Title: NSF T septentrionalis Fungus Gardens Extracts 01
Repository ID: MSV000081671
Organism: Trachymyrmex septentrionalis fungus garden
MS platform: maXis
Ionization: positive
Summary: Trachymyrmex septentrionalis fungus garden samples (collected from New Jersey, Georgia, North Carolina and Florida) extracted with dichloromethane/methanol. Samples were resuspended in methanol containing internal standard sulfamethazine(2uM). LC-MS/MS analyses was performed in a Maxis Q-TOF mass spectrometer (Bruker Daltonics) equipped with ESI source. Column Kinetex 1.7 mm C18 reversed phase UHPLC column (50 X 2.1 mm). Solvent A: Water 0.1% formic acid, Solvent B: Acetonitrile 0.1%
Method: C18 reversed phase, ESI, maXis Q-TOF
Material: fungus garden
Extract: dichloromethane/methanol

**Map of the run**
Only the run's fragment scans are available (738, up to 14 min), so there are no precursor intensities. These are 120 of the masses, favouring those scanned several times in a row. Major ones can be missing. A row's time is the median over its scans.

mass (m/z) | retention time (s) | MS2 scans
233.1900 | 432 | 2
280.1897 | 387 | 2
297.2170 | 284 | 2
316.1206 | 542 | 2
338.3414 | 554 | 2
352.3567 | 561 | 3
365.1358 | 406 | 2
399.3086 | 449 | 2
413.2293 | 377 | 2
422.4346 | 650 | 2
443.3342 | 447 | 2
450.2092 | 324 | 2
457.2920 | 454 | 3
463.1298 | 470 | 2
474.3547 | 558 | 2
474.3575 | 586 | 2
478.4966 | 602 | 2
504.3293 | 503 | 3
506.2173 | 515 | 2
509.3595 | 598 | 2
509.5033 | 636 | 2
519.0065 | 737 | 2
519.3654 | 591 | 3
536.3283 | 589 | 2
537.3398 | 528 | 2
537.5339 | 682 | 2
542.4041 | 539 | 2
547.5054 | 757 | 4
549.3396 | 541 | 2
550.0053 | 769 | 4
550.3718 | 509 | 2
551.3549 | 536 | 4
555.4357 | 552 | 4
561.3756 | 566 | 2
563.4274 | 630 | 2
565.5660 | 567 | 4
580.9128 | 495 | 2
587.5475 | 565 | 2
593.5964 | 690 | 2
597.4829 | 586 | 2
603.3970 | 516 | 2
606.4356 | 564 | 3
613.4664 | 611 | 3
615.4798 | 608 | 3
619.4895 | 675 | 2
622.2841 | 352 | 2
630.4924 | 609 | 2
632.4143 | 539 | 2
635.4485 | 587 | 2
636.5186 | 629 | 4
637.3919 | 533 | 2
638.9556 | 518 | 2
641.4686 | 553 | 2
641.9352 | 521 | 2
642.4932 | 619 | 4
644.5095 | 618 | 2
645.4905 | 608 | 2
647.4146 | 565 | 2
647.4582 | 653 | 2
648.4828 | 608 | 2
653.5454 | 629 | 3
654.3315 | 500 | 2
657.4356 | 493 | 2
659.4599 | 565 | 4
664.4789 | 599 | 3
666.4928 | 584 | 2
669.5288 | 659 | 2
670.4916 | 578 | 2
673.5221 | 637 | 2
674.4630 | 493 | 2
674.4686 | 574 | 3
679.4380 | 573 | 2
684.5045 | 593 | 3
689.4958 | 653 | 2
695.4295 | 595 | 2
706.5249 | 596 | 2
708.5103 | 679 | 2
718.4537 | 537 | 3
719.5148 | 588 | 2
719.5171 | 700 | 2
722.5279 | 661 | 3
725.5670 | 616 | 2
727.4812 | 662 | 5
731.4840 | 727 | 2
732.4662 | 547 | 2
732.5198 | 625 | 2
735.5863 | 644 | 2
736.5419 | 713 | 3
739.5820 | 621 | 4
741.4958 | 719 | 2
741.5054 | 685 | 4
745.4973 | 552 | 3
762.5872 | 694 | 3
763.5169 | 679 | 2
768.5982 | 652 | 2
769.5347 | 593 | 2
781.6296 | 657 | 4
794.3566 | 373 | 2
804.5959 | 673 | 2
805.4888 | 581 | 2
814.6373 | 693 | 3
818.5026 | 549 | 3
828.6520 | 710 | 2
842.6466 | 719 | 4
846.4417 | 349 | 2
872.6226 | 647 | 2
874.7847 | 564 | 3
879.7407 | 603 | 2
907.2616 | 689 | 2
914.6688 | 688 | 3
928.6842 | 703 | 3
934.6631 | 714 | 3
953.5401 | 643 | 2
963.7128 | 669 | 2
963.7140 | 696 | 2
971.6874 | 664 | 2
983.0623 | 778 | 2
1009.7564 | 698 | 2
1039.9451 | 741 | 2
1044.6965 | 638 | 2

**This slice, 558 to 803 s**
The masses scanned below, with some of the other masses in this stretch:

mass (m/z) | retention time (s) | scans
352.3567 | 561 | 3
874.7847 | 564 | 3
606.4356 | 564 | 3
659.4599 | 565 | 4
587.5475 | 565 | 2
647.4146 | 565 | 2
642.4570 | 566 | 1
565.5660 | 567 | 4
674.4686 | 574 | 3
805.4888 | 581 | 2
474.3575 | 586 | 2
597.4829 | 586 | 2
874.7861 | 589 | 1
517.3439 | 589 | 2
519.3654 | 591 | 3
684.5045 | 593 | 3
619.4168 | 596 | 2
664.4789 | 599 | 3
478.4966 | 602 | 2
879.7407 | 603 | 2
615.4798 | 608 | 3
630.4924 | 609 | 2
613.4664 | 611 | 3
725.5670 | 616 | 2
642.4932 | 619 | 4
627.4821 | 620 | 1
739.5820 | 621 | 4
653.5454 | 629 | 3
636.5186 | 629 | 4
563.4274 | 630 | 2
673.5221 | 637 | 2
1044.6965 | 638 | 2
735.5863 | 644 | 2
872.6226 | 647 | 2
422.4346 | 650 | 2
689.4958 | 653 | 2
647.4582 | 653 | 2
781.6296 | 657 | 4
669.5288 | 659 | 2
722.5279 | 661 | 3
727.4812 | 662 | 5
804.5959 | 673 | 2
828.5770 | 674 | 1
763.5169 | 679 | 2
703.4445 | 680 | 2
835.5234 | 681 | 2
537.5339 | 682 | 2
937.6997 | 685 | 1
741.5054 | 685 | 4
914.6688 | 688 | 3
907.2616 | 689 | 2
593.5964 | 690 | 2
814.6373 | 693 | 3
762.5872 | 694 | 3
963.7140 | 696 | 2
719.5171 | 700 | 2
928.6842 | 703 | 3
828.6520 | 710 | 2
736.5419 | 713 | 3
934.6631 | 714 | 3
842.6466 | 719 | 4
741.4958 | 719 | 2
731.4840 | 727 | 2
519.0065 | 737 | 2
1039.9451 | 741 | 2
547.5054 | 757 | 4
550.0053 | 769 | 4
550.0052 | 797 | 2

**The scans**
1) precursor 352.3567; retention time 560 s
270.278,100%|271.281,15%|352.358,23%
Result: Likely formula C23H45NO ([M+H]+, ion C23H46NO+).
Fragment ions: 352.358 C23H46NO+ precursor; 270.278 C17H36NO+ (C6H10 lost)
Ranked candidates for C23H45NO [M+H]+: 0.25 N-cyclohexylheptadecanamide, CCCCCCCCCCCCCCCCC(=O)NC1CCCCC1; 0.04 CCCCCCCCCCCCCCCC(=O)N(C)C1CCCCC1 (in silico); 0.71 something else

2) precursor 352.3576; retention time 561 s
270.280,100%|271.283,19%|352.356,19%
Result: Likely formula C23H45NO ([M+H]+, ion C23H46NO+).
Fragment ions: 352.356 C23H46NO+ precursor; 270.280 C17H36NO+ (C6H10 lost)
Ranked candidates for C23H45NO [M+H]+: 0.25 N-cyclohexylheptadecanamide, CCCCCCCCCCCCCCCCC(=O)NC1CCCCC1; 0.04 CCCCCCCCCCCCCCCC(=O)N(C)C1CCCCC1 (in silico); 0.71 something else

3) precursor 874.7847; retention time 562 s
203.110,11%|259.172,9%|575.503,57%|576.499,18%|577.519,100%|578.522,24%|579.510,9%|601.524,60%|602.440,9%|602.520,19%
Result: The ion is C55H104NO6+. Likely class: Glycerolipids.
Fragment ions: 577.519 C37H69O4+; 576.499 C36H66NO4+; 575.503 C37H67O4+

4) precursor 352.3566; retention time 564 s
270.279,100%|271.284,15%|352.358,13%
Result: Likely formula C23H45NO ([M+H]+, ion C23H46NO+).
Fragment ions: 352.358 C23H46NO+ precursor; 270.279 C17H36NO+ (C6H10 lost)
Ranked candidates for C23H45NO [M+H]+: 0.25 N-cyclohexylheptadecanamide, CCCCCCCCCCCCCCCCC(=O)NC1CCCCC1; 0.04 CCCCCCCCCCCCCCCC(=O)N(C)C1CCCCC1 (in silico); 0.71 something else

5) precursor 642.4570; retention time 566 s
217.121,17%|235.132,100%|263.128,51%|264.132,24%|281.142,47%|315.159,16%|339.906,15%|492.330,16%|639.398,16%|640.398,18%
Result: Best ion formula, uncertain: C35H64NO9+.
Fragment ions: 315.159 C19H23O4+; 263.128 C15H19O4+; 235.132 C14H19O3+; 217.121 C14H17O2+

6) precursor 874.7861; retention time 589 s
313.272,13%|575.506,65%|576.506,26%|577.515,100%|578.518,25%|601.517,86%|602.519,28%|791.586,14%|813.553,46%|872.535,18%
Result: Lipid: TG 52:3 (C55H100O6, [M+NH4]+).
Fragment ions: 601.517 C39H69O4+; 575.506 C37H67O4+; 313.272 C19H37O3+

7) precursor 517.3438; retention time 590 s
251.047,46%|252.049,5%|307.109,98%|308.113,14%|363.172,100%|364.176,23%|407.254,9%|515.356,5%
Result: Likely formula C31H49O4P ([M+H]+, ion C31H50O4P+).
Fragment ions: 363.172 C20H28O4P+ (C11H22 lost); 307.109 C16H20O4P+; 251.047 C12H12O4P+
Ranked candidates for C31H49O4P [M+H]+: 0.14 CC(C)OP(=O)(Oc1ccc(C(C)(C)C)cc1C(C)(C)C)Oc1ccc(C(C)(C)C)cc1C(C)(C)C (in silico); 0.06 CCCOP(=O)(Oc1ccc(C(C)(C)C)cc1C(C)(C)C)Oc1ccc(C(C)(C)C)cc1C(C)(C)C (in silico); 0.80 something else

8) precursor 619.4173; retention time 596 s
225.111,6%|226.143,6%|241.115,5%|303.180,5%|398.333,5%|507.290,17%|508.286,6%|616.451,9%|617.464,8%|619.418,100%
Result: Best ion formula, uncertain: C34H60NaO8+.

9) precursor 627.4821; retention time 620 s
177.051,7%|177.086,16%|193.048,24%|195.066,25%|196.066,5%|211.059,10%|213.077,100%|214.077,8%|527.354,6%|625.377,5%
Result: Best ion formula, uncertain: C36H67O8+. This ion alone may not settle the call.

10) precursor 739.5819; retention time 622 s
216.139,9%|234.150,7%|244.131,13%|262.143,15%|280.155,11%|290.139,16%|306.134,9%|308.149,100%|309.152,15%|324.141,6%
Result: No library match. Candidate ion formulas, none certain: C42H79N2O8+, score 0.36.

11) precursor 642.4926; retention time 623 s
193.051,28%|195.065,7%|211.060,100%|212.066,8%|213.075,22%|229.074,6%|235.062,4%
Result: Likely formula C36H64O8 ([M+NH4]+, ion C36H68NO8+). This ion alone may not settle the call.
Fragment ions: 213.075 C10H13O5+; 211.060 C10H11O5+; 195.065 C10H11O4+

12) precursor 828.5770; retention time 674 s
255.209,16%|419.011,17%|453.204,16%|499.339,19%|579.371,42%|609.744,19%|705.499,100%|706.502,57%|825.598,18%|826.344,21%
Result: Likely siloxane background ion. This scan alone may not settle the call.

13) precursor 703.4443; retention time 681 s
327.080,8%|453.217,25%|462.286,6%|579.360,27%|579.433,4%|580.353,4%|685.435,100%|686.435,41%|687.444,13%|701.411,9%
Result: Best ion formula, uncertain: C42H65NaO5P+. This ion alone may not settle the call.
Fragment ions: 685.435 C42H63NaO4P+ (H2O lost); 579.360 C36H52O4P+ (C6H13NaO lost)

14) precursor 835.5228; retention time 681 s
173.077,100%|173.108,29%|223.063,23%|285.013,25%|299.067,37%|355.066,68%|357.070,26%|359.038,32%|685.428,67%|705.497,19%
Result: Likely siloxane background ion. This scan alone may not settle the call.

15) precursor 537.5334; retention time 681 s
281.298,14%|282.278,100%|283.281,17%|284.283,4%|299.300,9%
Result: Tentatively N-[2-(hexadecanoylamino)ethyl]hexadecanamide, CCCCCCCCCCCCCCCC(=O)NCCNC(=O)CCCCCCCCCCCCCCC or a related isomer (C34H68N2O2, [M+H]+). This scan alone may not settle the call.
Fragment ions: 282.278 C18H36NO+

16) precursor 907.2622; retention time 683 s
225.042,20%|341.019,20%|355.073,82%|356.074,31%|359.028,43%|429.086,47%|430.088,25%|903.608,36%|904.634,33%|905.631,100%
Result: Likely siloxane background ion. This scan alone may not settle the call.

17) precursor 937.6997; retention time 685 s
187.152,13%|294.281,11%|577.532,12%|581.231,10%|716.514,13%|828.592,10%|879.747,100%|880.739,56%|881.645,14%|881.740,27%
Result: Best ion formula, uncertain: C53H98N2O9P+. Much of the strong signal is not assigned to this ion.

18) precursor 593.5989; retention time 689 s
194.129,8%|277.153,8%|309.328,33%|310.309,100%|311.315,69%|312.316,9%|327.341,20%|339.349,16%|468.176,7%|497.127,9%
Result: Likely formula C38H76N2O2 ([M+H]+, ion C38H77N2O2+). This scan alone may not settle the call.
Fragment ions: 310.309 C20H40NO+; 309.328 C20H41N2+
Ranked candidates for C38H76N2O2 [M+H]+: 0.35 CCCCCCCCCCCCCCCCCC(=O)NCCNC(=O)CCCCCCCCCCCCCCCCC; 0.04 CC(C)CCCCCCCCCCCCCCC(=O)NCCNC(=O)CCCCCCCCCCCCCCC(C)C; 0.61 something else

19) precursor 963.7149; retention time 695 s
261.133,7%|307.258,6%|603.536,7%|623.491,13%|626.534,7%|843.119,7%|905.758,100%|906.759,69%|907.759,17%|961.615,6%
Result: Best ion formula, uncertain: C55H100N2O9P+. Much of the strong signal is not assigned to this ion.

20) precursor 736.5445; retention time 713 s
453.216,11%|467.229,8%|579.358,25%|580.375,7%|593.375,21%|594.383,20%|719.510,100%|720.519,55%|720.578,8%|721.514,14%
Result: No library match. Candidate ion formulas, none certain: C39H79NO9P+, score 0.11.

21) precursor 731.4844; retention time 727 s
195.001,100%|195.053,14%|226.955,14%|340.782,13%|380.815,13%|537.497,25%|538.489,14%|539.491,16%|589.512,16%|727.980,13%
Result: The ion is C37H73NaO10P+. This scan alone may not settle the call.

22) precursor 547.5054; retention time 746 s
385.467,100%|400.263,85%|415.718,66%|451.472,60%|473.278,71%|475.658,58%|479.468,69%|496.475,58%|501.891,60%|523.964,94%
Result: Likely inorganic or metal-containing ion.

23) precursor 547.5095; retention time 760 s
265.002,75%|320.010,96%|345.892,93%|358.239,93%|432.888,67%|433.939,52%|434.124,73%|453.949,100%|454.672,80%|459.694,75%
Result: Likely inorganic or metal-containing ion.

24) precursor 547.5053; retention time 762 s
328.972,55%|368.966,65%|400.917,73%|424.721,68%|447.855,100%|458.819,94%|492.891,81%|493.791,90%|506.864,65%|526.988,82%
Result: Likely inorganic or metal-containing ion.

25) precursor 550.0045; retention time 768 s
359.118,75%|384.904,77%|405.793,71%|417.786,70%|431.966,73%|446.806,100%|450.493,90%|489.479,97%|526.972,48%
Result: Likely inorganic or metal-containing ion.

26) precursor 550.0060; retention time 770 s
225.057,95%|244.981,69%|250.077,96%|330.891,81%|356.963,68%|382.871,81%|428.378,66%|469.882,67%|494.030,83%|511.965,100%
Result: Likely inorganic or metal-containing ion.

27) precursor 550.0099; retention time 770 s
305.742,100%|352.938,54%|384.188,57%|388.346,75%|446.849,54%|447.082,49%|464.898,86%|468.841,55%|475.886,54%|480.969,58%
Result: Likely inorganic or metal-containing ion.

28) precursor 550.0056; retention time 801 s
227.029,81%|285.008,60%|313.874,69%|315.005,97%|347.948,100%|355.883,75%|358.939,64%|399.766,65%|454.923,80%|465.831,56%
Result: Likely inorganic or metal-containing ion.

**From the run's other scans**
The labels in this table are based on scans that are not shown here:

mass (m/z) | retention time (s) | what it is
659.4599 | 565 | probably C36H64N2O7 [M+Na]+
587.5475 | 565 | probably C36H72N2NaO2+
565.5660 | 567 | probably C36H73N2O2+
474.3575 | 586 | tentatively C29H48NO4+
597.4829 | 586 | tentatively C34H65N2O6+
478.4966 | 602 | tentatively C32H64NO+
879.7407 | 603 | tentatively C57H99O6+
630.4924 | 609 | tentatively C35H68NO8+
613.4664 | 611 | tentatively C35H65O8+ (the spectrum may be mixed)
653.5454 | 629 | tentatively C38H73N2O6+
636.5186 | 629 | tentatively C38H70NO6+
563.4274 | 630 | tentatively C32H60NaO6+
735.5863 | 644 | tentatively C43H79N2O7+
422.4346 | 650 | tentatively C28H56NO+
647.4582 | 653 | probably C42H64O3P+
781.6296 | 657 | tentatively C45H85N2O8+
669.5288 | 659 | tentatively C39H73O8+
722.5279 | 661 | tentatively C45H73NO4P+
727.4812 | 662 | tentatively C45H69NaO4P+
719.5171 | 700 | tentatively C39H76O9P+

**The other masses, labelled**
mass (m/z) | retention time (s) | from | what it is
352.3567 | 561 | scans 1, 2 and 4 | probably C23H45NO [M+H]+
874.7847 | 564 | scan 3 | C55H104NO6+
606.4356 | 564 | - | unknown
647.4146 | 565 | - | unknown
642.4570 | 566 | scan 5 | tentatively C35H64NO9+
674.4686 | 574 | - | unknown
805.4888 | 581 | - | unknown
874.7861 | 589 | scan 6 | TG 52:3, C55H100O6 [M+NH4]+
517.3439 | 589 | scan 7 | probably C31H49O4P [M+H]+
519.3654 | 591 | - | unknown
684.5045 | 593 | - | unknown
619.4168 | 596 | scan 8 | tentatively C34H60NaO8+
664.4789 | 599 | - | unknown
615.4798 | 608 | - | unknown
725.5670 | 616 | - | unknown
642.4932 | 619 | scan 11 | probably C36H64O8 [M+NH4]+
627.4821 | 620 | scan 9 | tentatively C36H67O8+
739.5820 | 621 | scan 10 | unknown
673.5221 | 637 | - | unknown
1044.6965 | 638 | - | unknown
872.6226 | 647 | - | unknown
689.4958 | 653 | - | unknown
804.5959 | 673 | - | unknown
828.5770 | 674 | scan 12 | probably a siloxane background ion
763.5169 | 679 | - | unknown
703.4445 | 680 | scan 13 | tentatively C42H65NaO5P+
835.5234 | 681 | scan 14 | probably a siloxane background ion
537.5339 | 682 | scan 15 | tentatively N-[2-(hexadecanoylamino)ethyl]hexadecanamide or an isomer, C34H68N2O2 [M+H]+, usually a lab contaminant
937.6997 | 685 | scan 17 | tentatively C53H98N2O9P+ (the spectrum may be mixed)
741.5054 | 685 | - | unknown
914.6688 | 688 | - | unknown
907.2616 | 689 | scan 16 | probably a siloxane background ion
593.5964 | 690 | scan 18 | probably C38H76N2O2 [M+H]+
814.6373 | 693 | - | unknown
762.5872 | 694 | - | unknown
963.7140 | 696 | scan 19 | tentatively C55H100N2O9P+ (the spectrum may be mixed)
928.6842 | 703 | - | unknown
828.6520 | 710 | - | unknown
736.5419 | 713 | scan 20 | unknown
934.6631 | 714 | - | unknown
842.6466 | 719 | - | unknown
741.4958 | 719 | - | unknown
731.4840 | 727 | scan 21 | probably C37H73NaO10P+
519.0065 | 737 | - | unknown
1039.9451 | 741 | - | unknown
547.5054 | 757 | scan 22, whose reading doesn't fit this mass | unknown
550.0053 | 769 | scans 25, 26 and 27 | probably an inorganic or metal-containing ion
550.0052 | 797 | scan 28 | probably an inorganic or metal-containing ion